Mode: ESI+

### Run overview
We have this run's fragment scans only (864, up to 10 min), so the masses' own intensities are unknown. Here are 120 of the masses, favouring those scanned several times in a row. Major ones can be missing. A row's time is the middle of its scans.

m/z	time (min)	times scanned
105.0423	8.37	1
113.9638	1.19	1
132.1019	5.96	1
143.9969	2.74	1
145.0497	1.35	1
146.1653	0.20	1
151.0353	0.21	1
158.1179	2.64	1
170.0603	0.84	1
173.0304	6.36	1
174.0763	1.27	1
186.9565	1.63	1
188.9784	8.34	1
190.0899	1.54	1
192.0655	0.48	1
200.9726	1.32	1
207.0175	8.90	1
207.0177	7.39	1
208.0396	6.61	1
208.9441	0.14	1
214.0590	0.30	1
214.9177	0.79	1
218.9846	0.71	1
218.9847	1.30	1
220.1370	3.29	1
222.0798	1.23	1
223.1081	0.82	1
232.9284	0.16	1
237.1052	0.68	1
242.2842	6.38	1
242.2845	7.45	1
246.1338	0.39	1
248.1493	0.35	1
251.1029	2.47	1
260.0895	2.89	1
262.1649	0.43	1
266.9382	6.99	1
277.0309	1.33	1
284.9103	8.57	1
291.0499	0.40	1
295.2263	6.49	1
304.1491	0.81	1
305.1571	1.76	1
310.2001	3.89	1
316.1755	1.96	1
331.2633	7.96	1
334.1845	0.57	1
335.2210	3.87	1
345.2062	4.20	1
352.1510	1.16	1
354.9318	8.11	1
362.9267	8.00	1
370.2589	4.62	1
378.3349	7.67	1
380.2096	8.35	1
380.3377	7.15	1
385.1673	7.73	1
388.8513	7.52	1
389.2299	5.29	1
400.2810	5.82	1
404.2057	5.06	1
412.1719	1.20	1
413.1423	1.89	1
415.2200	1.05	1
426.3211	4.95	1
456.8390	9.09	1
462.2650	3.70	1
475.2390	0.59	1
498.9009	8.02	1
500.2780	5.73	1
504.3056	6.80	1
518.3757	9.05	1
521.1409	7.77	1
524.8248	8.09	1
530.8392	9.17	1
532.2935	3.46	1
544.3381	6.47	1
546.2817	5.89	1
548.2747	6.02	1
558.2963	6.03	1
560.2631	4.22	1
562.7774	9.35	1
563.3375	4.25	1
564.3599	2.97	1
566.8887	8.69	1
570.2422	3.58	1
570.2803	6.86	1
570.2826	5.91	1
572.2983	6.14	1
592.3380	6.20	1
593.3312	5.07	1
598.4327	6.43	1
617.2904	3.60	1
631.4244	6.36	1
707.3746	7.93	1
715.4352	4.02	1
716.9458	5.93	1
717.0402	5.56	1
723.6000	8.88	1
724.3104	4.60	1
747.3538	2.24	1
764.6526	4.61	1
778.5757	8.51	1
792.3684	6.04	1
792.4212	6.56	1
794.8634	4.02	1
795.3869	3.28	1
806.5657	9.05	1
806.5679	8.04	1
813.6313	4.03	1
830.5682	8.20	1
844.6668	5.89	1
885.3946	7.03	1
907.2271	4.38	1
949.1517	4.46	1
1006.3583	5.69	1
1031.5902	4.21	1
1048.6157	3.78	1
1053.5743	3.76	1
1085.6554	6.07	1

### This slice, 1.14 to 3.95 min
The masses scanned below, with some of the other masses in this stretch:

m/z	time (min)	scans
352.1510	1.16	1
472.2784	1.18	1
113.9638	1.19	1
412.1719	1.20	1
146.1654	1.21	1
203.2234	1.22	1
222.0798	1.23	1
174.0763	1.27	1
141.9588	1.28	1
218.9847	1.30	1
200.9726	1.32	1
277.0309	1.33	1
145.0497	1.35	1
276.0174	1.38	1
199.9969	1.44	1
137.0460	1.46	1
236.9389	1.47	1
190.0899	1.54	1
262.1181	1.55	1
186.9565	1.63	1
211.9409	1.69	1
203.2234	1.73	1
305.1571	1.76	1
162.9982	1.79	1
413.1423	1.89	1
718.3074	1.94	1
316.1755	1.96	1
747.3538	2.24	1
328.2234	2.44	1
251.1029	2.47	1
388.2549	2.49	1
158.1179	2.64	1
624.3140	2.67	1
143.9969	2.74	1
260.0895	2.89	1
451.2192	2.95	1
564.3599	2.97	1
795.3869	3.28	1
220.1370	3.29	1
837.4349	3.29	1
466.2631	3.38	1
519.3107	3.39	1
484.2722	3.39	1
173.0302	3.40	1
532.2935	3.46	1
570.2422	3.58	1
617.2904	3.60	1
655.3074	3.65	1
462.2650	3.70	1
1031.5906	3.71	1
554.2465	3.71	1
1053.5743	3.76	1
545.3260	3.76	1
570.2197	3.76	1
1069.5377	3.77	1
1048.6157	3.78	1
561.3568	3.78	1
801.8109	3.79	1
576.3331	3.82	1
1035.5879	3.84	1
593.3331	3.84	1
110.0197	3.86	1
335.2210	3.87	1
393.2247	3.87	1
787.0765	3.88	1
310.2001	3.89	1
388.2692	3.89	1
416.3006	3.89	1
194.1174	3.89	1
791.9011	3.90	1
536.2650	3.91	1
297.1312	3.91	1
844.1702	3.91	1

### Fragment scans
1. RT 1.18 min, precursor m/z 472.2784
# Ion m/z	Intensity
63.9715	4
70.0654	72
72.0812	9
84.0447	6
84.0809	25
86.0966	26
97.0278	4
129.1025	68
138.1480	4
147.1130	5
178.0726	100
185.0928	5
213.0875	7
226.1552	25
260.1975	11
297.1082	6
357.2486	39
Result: By mass alone: 129.1025 C6H13N2O+, 86.0966 C5H12N+, 84.0809 C5H10N+, 84.0447 C4H6NO+, 72.0812 C4H10N+, 70.0654 C4H8N+. Commonly read as 86.0966 (leucine or isoleucine immonium), 84.0809 (lysine or pipecolate immonium), 70.0654 (proline immonium), though other structures fit.

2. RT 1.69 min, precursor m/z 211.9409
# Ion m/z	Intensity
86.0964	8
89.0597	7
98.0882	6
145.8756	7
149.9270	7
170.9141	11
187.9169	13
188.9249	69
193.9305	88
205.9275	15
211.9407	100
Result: Reads as inorganic or metal-containing ion.

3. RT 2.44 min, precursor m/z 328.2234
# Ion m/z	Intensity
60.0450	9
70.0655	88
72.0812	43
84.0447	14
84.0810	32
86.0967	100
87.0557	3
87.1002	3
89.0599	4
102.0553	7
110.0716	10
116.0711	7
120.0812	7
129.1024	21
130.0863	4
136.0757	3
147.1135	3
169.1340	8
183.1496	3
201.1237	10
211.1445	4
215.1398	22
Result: Ion C16H30N3O4+, likely [M+H]+ of C16H29N3O4; structure open.
Peak formulas, by exact mass:
- m/z 215.1398 C10H19N2O3+ loss of C6H11NO
- m/z 201.1237 C9H17N2O3+ loss of C7H13NO
- m/z 169.1340 C9H17N2O+ loss of C7H13NO3
- m/z 129.1024 C6H13N2O+ loss of C10H17NO3
- m/z 120.0812 C8H10N+
- m/z 116.0711 C5H10NO2+
- m/z 110.0716 C5H8N3+
- m/z 102.0553 C4H8NO2+
- m/z 86.0967 C5H12N+
- m/z 84.0810 C5H10N+
- m/z 84.0447 C4H6NO+
- m/z 72.0812 C4H10N+
- m/z 70.0655 C4H8N+
- m/z 60.0450 C2H6NO+

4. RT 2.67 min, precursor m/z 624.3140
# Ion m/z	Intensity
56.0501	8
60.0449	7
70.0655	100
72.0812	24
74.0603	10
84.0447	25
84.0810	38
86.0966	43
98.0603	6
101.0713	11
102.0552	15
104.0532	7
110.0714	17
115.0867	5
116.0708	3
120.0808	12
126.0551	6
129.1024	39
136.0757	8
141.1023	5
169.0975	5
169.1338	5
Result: By mass alone: 169.0975 C8H13N2O2+, 129.1024 C6H13N2O+, 120.0808 C8H10N+, 115.0867 C5H11N2O+, 110.0714 C5H8N3+, 102.0552 C4H8NO2+, 101.0713 C4H9N2O+, 98.0603 C5H8NO+, 86.0966 C5H12N+, 84.0810 C5H10N+, 84.0447 C4H6NO+, 74.0603 C3H8NO+, 72.0812 C4H10N+, 70.0655 C4H8N+, 60.0449 C2H6NO+, 56.0501 C3H6N+. Commonly read as 110.0714 (histidine immonium), 86.0966 (leucine or isoleucine immonium), 84.0810 (lysine or pipecolate immonium), though other structures fit.

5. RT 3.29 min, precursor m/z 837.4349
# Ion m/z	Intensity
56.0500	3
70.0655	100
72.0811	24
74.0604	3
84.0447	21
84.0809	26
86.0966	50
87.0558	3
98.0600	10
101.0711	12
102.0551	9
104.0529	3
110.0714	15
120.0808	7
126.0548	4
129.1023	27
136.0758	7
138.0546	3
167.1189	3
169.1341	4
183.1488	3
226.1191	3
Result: By mass alone: 120.0808 C8H10N+, 110.0714 C5H8N3+, 102.0551 C4H8NO2+, 101.0711 C4H9N2O+, 86.0966 C5H12N+, 84.0809 C5H10N+, 84.0447 C4H6NO+, 72.0811 C4H10N+, 70.0655 C4H8N+. Commonly read as 86.0966 (leucine or isoleucine immonium), 84.0809 (lysine or pipecolate immonium), 84.0447 (glutamate or glutamine fragment), though other structures fit.

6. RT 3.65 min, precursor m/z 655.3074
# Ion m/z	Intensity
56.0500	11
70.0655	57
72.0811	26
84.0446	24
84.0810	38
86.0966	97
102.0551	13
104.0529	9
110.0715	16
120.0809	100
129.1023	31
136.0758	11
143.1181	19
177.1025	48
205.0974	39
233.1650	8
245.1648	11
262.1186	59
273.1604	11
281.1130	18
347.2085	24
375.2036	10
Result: [M+H]+ of C32H42N6O9; a weak lead is CC(C)CC(NC(=O)CNC(=O)C(Cc1ccccc1)NC(=O)CN)C(=O)NC(Cc1ccccc1)C(=O)NC(CC(=O)O)C(=O)O or something close to it. Class: Polypeptides.
Peak formulas, by exact mass:
- m/z 281.1130 C13H17N2O5+
- m/z 273.1604 C16H21N2O2+
- m/z 262.1186 C13H16N3O3+
- m/z 245.1648 C15H21N2O+
- m/z 233.1650 C14H21N2O+
- m/z 205.0974 C11H13N2O2+
- m/z 177.1025 C10H13N2O+
- m/z 143.1181 C7H15N2O+
- m/z 136.0758 C8H10NO+
- m/z 129.1023 C6H13N2O+
- m/z 120.0809 C8H10N+
- m/z 110.0715 C5H8N3+
- m/z 102.0551 C4H8NO2+
- m/z 86.0966 C5H12N+
- m/z 84.0810 C5H10N+
- m/z 84.0446 C4H6NO+
- m/z 72.0811 C4H10N+
- m/z 70.0655 C4H8N+
- m/z 56.0500 C3H6N+
Candidates for C32H42N6O9 [M+H]+, with the chance of each:
- CC(C)CC(NC(=O)CNC(=O)C(Cc1ccccc1)NC(=O)CN)C(=O)NC(Cc1ccccc1)C(=O)NC(CC(=O)O)C(=O)O (0.35)
- CCC(C)C(NC(=O)CNC(=O)C(Cc1ccccc1)NC(=O)CN)C(=O)NC(Cc1ccccc1)C(=O)NC(CC(=O)O)C(=O)O (in silico) (0.03)
- other (0.62)

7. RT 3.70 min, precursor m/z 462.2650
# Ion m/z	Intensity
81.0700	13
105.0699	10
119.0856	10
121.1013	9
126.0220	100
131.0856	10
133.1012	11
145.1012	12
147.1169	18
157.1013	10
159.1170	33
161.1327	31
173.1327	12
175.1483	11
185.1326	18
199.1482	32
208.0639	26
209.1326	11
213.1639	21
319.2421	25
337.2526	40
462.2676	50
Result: Best ion formula, uncertain: C26H40NO4S+.
Peak formulas, by exact mass:
- m/z 462.2676 precursor
- m/z 337.2526 C24H33O+ loss of C2H7NO3S
- m/z 319.2421 C24H31+
- m/z 213.1639 C16H21+
- m/z 209.1326 C16H17+
- m/z 208.0639 C7H14NO4S+
- m/z 199.1482 C15H19+
- m/z 185.1326 C14H17+
- m/z 175.1483 C13H19+
- m/z 173.1327 C13H17+
- m/z 161.1327 C12H17+
- m/z 159.1170 C12H15+
- m/z 157.1013 C12H13+
- m/z 147.1169 C11H15+
- m/z 145.1012 C11H13+
- m/z 133.1012 C10H13+
- m/z 131.0856 C10H11+
- m/z 126.0220 C2H8NO3S+
- m/z 121.1013 C9H13+
- m/z 119.0856 C9H11+
- m/z 105.0699 C8H9+
- m/z 81.0700 C6H9+

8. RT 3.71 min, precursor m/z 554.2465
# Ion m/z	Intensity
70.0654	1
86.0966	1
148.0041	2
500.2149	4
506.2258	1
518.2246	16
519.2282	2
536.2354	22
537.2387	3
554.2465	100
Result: Precursor loses H2O to 536.2354, 2 H2O to 518.2246, 3 H2O to 500.2149. Tentative formulas, best first: C30H34F2N3O5+ 0.17; C27H35F3N3O6+ 0.11.

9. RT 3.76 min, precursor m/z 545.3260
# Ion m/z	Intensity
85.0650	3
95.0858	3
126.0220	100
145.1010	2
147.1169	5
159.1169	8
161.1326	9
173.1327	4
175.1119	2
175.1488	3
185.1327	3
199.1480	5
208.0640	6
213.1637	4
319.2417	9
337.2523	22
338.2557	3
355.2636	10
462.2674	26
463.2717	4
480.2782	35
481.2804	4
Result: Best ion formula, uncertain: C27H49N2O7S+.
Peak formulas, by exact mass:
- m/z 480.2782 C26H42NO5S+
- m/z 462.2674 C26H40NO4S+
- m/z 355.2636 C24H35O2+
- m/z 213.1637 C16H21+
- m/z 208.0640 C7H14NO4S+
- m/z 199.1480 C15H19+
- m/z 173.1327 C13H17+
- m/z 161.1326 C12H17+
- m/z 159.1169 C12H15+
- m/z 147.1169 C11H15+
- m/z 126.0220 C2H8NO3S+

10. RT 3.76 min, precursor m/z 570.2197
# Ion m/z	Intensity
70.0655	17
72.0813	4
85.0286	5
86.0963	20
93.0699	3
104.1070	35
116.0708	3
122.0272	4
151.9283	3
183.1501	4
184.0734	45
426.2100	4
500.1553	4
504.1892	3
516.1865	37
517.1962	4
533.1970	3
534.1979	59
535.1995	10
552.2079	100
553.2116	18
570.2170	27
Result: Precursor loses H2O to 552.2079, 2 H2O to 534.1979, 3 H2O to 516.1865. By mass alone: 104.1070 C5H14NO+, 86.0963 C5H12N+, 70.0655 C4H8N+. Commonly read as 104.1070 (choline), 70.0655 (proline immonium), though other structures fit. Tentative formulas, best first: C30H34ClFN3O5+ 0.17.

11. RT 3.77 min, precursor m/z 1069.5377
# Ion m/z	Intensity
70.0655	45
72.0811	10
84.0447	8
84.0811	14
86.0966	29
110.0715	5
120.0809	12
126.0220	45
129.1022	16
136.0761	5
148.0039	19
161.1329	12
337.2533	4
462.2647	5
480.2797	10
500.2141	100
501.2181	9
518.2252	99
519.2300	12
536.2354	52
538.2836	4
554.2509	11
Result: By mass alone: 161.1329 C12H17+, 120.0809 C8H10N+, 86.0966 C5H12N+, 84.0811 C5H10N+, 84.0447 C4H6NO+, 72.0811 C4H10N+, 70.0655 C4H8N+. Commonly read as 86.0966 (leucine or isoleucine immonium), 70.0655 (proline immonium), though other structures fit.

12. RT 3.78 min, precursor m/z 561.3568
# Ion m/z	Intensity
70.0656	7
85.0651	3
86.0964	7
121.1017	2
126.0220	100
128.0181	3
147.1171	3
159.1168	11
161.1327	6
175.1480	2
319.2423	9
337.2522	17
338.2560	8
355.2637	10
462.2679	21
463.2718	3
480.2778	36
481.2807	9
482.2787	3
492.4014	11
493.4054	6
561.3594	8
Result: Best ion formula, uncertain: C28H53N2O7S+. Class: Steroids and steroid derivatives.
Peak formulas, by exact mass:
- m/z 561.3594 precursor
- m/z 480.2778 C26H42NO5S+
- m/z 462.2679 C26H40NO4S+
- m/z 337.2522 C16H37N2O3S+
- m/z 319.2423 C16H35N2O2S+
- m/z 161.1327 C12H17+
- m/z 159.1168 C12H15+
- m/z 126.0220 C2H8NO3S+
- m/z 86.0964 C5H12N+
- m/z 70.0656 C4H8N+
Candidates for C28H49NO7S [M+NH4]+, with the chance of each:
- CCC1C(O)C2C3CCC(C(C)CCC(=O)NCCS(=O)(=O)O)C3(C)CC(O)C2C2(C)CCC(O)CC12 (0.10)
- COC1(OC)CCC2(C)C(CC(O)C3C2CCC2(C)C(C(C)CCC(=O)NCCS(=O)(=O)O)CCC32)C1 (in silico) (0.06)
- other (0.84)

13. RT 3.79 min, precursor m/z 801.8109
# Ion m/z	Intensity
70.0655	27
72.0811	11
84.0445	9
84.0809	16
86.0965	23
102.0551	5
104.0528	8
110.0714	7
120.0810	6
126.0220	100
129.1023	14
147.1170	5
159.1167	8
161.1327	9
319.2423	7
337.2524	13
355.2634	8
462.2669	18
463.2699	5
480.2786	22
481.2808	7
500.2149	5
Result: By mass alone: 161.1327 C12H17+, 159.1167 C12H15+, 120.0810 C8H10N+, 102.0551 C4H8NO2+, 86.0965 C5H12N+, 84.0809 C5H10N+, 84.0445 C4H6NO+, 72.0811 C4H10N+, 70.0655 C4H8N+. Commonly read as 86.0965 (leucine or isoleucine immonium), 84.0809 (lysine or pipecolate immonium), 70.0655 (proline immonium), though other structures fit.

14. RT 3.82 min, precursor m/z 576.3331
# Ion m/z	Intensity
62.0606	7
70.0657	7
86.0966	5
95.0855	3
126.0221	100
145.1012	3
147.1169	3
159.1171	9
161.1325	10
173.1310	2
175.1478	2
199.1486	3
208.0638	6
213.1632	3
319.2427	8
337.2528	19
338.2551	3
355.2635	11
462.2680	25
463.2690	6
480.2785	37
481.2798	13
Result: By mass alone: 161.1325 C12H17+, 159.1171 C12H15+, 86.0966 C5H12N+, 70.0657 C4H8N+, 62.0606 C2H8NO+. Tentative formulas, best first: C32H50NO6S+ 0.14.

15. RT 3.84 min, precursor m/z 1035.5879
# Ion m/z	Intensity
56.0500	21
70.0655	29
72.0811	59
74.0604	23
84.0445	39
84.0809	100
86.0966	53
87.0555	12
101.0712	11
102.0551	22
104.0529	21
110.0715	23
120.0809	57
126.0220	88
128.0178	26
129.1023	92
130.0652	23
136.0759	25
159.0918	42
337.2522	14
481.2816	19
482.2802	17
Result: By mass alone: 159.0918 C10H11N2+, 136.0759 C8H10NO+, 130.0652 C9H8N+, 120.0809 C8H10N+, 102.0551 C4H8NO2+, 101.0712 C4H9N2O+, 87.0555 C3H7N2O+, 86.0966 C5H12N+, 84.0809 C5H10N+, 84.0445 C4H6NO+, 74.0604 C3H8NO+, 72.0811 C4H10N+, 70.0655 C4H8N+, 56.0500 C3H6N+. Commonly read as 159.0918 (tryptophan immonium), 136.0759 (tyrosine immonium), 130.0652 (indole methylene), though other structures fit.

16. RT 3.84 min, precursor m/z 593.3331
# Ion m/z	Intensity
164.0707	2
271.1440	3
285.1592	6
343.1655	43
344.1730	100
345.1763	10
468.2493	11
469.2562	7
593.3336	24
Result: Ion C33H45N4O6+, likely [M+H]+ of C33H44N4O6; structure open.
Peak formulas, by exact mass:
- m/z 593.3336 precursor
- m/z 468.2493 C26H34N3O5+ loss of C7H11NO
- m/z 344.1730 C19H24N2O4+•
- m/z 343.1655 C19H23N2O4+
- m/z 285.1592 C17H21N2O2+
Candidates for C33H44N4O6 [M+H]+, with the chance of each:
- CCC1=C(C)C(Cc2[nH]c(C=C3N=C(CC4NC(=O)C(C)C4CC)C(C)=C3CCC(=O)O)c(CCC(=O)O)c2C)NC1=O (in silico) (0.16)
- other (0.84)

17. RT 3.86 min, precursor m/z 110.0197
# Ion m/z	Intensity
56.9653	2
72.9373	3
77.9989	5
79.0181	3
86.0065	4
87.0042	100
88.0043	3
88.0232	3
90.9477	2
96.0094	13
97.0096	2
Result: Reads as inorganic or metal-containing ion.

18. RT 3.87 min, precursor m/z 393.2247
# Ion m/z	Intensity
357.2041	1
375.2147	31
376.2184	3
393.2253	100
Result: [M+Na]+ of C20H34O6; best candidate, uncertain: 6-keto-PGF1a, CCCCCC(O)C=CC1C(O)CC(O)C1CC(=O)CCCCC(=O)O. Class: Fatty Acyls.
Peak formulas, by exact mass:
- m/z 393.2253 precursor
- m/z 375.2147 C20H32NaO5+ loss of H2O
Candidates for C20H34O6 [M+Na]+, with the chance of each:
- 6-keto-PGF1a, CCCCCC(O)C=CC1C(O)CC(O)C1CC(=O)CCCCC(=O)O (0.65)
- TXB2, CCCCCC(O)C=CC1OC(O)CC(O)C1CC=CCCCC(=O)O (0.12)
- 19R-Hydroxy-PGE1, CC(O)CCCC(O)C=CC1C(O)CC(=O)C1CCCCCCC(=O)O (0.06)
- other (0.17)

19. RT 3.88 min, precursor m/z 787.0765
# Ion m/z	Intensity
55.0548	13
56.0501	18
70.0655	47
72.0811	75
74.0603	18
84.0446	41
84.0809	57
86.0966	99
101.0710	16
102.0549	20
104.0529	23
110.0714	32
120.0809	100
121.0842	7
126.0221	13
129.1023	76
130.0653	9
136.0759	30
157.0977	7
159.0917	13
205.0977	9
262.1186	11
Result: By mass alone: 159.0917 C10H11N2+, 136.0759 C8H10NO+, 130.0653 C9H8N+, 120.0809 C8H10N+, 110.0714 C5H8N3+, 102.0549 C4H8NO2+, 101.0710 C4H9N2O+, 86.0966 C5H12N+, 84.0809 C5H10N+, 84.0446 C4H6NO+, 74.0603 C3H8NO+, 72.0811 C4H10N+, 70.0655 C4H8N+, 56.0501 C3H6N+, 55.0548 C4H7+. Commonly read as 136.0759 (tyrosine immonium), 120.0809 (phenylalanine immonium), 110.0714 (histidine immonium), though other structures fit.

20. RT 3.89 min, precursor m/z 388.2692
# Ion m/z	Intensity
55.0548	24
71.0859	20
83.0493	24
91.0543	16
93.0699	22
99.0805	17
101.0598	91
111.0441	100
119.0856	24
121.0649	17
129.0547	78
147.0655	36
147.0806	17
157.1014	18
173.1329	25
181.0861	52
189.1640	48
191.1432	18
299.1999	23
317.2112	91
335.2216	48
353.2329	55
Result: Elutes with scan 18, and the two masses fit one molecule, C20H34O6, as [M+Na]+ there and [M+NH4]+ here. [M+NH4]+ of C20H34O6; best candidate, uncertain: 6-keto-PGF1a, CCCCCC(O)C=CC1C(O)CC(O)C1CC(=O)CCCCC(=O)O. Class: Fatty Acyls.
Peak formulas, by exact mass:
- m/z 353.2329 C20H33O5+ loss of H2O + NH3
- m/z 335.2216 C20H31O4+ loss of 2 H2O + NH3
- m/z 317.2112 C20H29O3+
- m/z 299.1999 C20H27O2+
- m/z 191.1432 C13H19O+
- m/z 189.1640 C14H21+
- m/z 181.0861 C10H13O3+
- m/z 173.1329 C13H17+
- m/z 157.1014 C12H13+
- m/z 147.0806 C10H11O+
- m/z 147.0655 C6H11O4+
- m/z 129.0547 C6H9O3+
- m/z 121.0649 C8H9O+
- m/z 119.0856 C9H11+
- m/z 111.0441 C6H7O2+
- m/z 101.0598 C5H9O2+
- m/z 99.0805 C6H11O+
- m/z 93.0699 C7H9+
- m/z 91.0543 C7H7+
- m/z 83.0493 C5H7O+
- m/z 71.0859 C5H11+
- m/z 55.0548 C4H7+
Candidates for C20H34O6 [M+NH4]+, with the chance of each:
- 6-keto-PGF1a, CCCCCC(O)C=CC1C(O)CC(O)C1CC(=O)CCCCC(=O)O (0.60)
- CCCCCC(O)C=CC1C(O)CC2OC(C(O)CCCC(=O)O)CC21 (0.05)
- CCCCCC=CCC(O)C=CC(O)C1CC(O)C(CCCC(=O)O)O1 (0.04)
- other (0.31)

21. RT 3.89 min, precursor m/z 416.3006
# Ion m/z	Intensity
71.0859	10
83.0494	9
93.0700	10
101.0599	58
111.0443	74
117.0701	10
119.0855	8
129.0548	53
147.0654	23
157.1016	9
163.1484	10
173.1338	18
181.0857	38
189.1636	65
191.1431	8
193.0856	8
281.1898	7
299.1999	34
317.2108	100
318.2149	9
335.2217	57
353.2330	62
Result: Ion C22H42NO6+, likely [M+NH4]+ of C22H38O6; structure open.
Peak formulas, by exact mass:
- m/z 353.2330 C20H33O5+
- m/z 335.2217 C20H31O4+
- m/z 317.2108 C20H29O3+
- m/z 299.1999 C20H27O2+
- m/z 193.0856 C11H13O3+
- m/z 191.1431 C13H19O+
- m/z 189.1636 C14H21+
- m/z 181.0857 C10H13O3+
- m/z 163.1484 C12H19+
- m/z 157.1016 C12H13+
- m/z 147.0654 C6H11O4+
- m/z 129.0548 C6H9O3+
- m/z 119.0855 C9H11+
- m/z 117.0701 C9H9+
- m/z 111.0443 C6H7O2+
- m/z 101.0599 C5H9O2+
- m/z 93.0700 C7H9+
- m/z 83.0494 C5H7O+
- m/z 71.0859 C5H11+

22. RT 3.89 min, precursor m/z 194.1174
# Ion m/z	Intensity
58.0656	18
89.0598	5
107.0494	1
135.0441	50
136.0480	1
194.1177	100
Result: [M]+ of C11H16NO2; best candidate, uncertain: (4-carboxyphenyl)methyl-trimethylazanium, C[N+](C)(C)Cc1ccc(C(=O)O)cc1.
Peak formulas, by exact mass:
- m/z 194.1177 precursor
- m/z 135.0441 C8H7O2+ loss of C3H9N
- m/z 58.0656 C3H8N+ loss of C8H8O2
Candidates for C11H16NO2 [M]+, with the chance of each:
- (4-carboxyphenyl)methyl-trimethylazanium, C[N+](C)(C)Cc1ccc(C(=O)O)cc1 (0.58)
- (3-carboxyphenyl)methyl-trimethylazanium, C[N+](C)(C)Cc1cccc(C(=O)O)c1 (0.06)
- other (0.36)

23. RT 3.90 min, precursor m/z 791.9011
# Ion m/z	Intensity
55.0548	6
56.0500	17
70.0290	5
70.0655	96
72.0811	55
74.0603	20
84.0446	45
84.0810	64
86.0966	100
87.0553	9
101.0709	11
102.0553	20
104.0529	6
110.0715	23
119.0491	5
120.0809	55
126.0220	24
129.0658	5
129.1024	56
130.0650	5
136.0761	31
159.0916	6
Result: By mass alone: 159.0916 C10H11N2+, 136.0761 C8H10NO+, 129.0658 C5H9N2O2+, 120.0809 C8H10N+, 102.0553 C4H8NO2+, 101.0709 C4H9N2O+, 87.0553 C3H7N2O+, 86.0966 C5H12N+, 84.0810 C5H10N+, 84.0446 C4H6NO+, 74.0603 C3H8NO+, 72.0811 C4H10N+, 70.0655 C4H8N+, 56.0500 C3H6N+, 55.0548 C4H7+. Commonly read as 136.0761 (tyrosine immonium), 120.0809 (phenylalanine immonium), 86.0966 (leucine or isoleucine immonium), though other structures fit.

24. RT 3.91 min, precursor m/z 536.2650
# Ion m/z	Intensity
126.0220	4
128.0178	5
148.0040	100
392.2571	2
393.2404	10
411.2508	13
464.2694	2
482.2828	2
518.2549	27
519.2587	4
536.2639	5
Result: [M+Na]+ of C26H43NO7S; a weak lead is CC(CCC(=O)NCCS(=O)(=O)O)C1CCC2C3C(O)CC4CC(O)CCC4(C)C3CC(=O)C12C or something close to it. Class: Steroids and steroid derivatives.
Peak formulas, by exact mass:
- m/z 536.2639 precursor
- m/z 518.2549 C26H41NNaO6S+ loss of H2O
- m/z 411.2508 C24H36NaO4+ loss of C2H7NO3S
- m/z 126.0220 C2H8NO3S+

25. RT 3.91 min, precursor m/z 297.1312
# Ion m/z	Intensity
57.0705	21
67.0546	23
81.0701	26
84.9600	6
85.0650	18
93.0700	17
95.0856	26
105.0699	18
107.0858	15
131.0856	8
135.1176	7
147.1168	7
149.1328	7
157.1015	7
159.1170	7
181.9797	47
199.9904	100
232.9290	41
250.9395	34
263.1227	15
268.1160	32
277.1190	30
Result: Best ion formula, uncertain: C13H22NaO6+. Another ion of the same compound would help confirm this. Some main peaks are unassigned, so the spectrum may be mixed.

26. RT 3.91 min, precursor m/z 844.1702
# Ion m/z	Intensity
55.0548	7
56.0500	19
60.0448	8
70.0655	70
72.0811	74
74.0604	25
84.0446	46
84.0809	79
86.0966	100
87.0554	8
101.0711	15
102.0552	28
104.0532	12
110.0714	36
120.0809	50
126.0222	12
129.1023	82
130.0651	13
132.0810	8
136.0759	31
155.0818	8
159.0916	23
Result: By mass alone: 159.0916 C10H11N2+, 155.0818 C7H11N2O2+, 136.0759 C8H10NO+, 132.0810 C9H10N+, 130.0651 C9H8N+, 120.0809 C8H10N+, 110.0714 C5H8N3+, 102.0552 C4H8NO2+, 101.0711 C4H9N2O+, 87.0554 C3H7N2O+, 86.0966 C5H12N+, 84.0809 C5H10N+, 84.0446 C4H6NO+, 74.0604 C3H8NO+, 72.0811 C4H10N+, 70.0655 C4H8N+, 60.0448 C2H6NO+, 56.0500 C3H6N+, 55.0548 C4H7+. Commonly read as 159.0916 (tryptophan immonium), 136.0759 (tyrosine immonium), 120.0809 (phenylalanine immonium), though other structures fit.

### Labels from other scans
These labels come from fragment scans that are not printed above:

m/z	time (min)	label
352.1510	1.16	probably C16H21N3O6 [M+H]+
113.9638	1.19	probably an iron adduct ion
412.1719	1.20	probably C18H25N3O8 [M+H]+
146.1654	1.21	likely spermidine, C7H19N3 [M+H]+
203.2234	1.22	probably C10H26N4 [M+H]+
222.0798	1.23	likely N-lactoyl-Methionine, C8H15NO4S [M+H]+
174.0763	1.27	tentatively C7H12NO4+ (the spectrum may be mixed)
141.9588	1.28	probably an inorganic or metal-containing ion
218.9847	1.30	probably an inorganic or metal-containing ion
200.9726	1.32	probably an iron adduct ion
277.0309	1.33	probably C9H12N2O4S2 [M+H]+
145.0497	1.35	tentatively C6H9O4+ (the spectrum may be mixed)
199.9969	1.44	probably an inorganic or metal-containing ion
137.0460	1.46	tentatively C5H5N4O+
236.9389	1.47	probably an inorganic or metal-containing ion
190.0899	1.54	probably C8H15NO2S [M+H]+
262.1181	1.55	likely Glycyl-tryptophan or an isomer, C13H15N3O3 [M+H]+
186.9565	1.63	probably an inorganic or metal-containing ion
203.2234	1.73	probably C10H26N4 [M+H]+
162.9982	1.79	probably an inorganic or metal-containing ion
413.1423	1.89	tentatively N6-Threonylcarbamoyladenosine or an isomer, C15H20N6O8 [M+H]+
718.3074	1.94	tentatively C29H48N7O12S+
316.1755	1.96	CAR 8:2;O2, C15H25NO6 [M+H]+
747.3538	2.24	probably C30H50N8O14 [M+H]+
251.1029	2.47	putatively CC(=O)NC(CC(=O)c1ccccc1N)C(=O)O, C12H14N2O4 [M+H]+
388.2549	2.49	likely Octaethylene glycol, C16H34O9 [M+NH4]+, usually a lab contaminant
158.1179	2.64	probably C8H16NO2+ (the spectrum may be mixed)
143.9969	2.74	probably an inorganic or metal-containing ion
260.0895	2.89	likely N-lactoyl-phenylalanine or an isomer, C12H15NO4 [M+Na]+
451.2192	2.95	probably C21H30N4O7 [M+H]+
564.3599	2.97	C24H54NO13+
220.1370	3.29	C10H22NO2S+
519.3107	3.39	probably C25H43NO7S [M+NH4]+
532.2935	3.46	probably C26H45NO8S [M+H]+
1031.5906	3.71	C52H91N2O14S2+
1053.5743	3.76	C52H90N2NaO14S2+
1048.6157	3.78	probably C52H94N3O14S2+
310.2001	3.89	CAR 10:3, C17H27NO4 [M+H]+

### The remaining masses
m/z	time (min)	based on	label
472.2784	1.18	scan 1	unknown
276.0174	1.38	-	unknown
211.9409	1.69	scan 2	probably an inorganic or metal-containing ion
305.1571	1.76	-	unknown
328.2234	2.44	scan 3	probably C16H29N3O4 [M+H]+
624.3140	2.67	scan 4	unknown
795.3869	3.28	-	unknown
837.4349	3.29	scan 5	unknown
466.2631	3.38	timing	probably [M+H-2H2O]+ of the molecule that gives 519.3107 (C25H43NO7S)
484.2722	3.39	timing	probably [M+H-H2O]+ of the molecule that gives 519.3107 (C25H43NO7S)
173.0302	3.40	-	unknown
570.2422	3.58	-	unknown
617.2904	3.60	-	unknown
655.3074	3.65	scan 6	tentatively CC(C)CC(NC(=O)CNC(=O)C(Cc1ccccc1)NC(=O)CN)C(=O)NC(Cc1ccccc1)C(=O)NC(CC(=O)O)C(=O)O or an isomer, C32H42N6O9 [M+H]+
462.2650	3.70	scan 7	tentatively C26H40NO4S+
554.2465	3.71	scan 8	unknown
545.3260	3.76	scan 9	tentatively C27H49N2O7S+
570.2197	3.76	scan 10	unknown
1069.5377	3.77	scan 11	unknown
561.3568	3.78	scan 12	tentatively C28H53N2O7S+
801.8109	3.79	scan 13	unknown
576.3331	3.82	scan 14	unknown
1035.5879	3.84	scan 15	unknown
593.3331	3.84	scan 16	probably C33H44N4O6 [M+H]+
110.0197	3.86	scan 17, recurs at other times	probably an inorganic or metal-containing ion (perhaps background, or a peak's tail)
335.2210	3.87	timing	probably [M+H-2H2O]+ of the molecule that gives 388.2692 (tentatively 6-keto-PGF1a)
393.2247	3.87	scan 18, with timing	probably [M+Na]+ of the molecule that gives 388.2692 (tentatively 6-keto-PGF1a)
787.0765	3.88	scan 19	unknown
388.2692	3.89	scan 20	tentatively 6-keto-PGF1a, C20H34O6 [M+NH4]+
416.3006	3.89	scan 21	probably C22H38O6 [M+NH4]+
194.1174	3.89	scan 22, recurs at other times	tentatively (4-carboxyphenyl)methyl-trimethylazanium, C11H16NO2 [M]+, usually a lab contaminant (perhaps background, or a peak's tail)
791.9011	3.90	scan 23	unknown
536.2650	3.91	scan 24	tentatively CC(CCC(=O)NCCS(=O)(=O)O)C1CCC2C3C(O)CC4CC(O)CCC4(C)C3CC(=O)C12C or an isomer, C26H43NO7S [M+Na]+
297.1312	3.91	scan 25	tentatively C13H22NaO6+ (the spectrum may be mixed)
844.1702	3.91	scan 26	unknown

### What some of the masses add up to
- At 3.39 min, 3 masses probably come from one molecule, C25H43NO7S: 519.3107 [M+NH4]+, 484.2722 [M+H-H2O]+ and 466.2631 [M+H-2H2O]+.
- At 3.89 min, 3 masses probably come from one molecule, tentatively 6-keto-PGF1a (C20H34O6): 388.2692 [M+NH4]+, 393.2247 [M+Na]+ and 335.2210 [M+H-2H2O]+.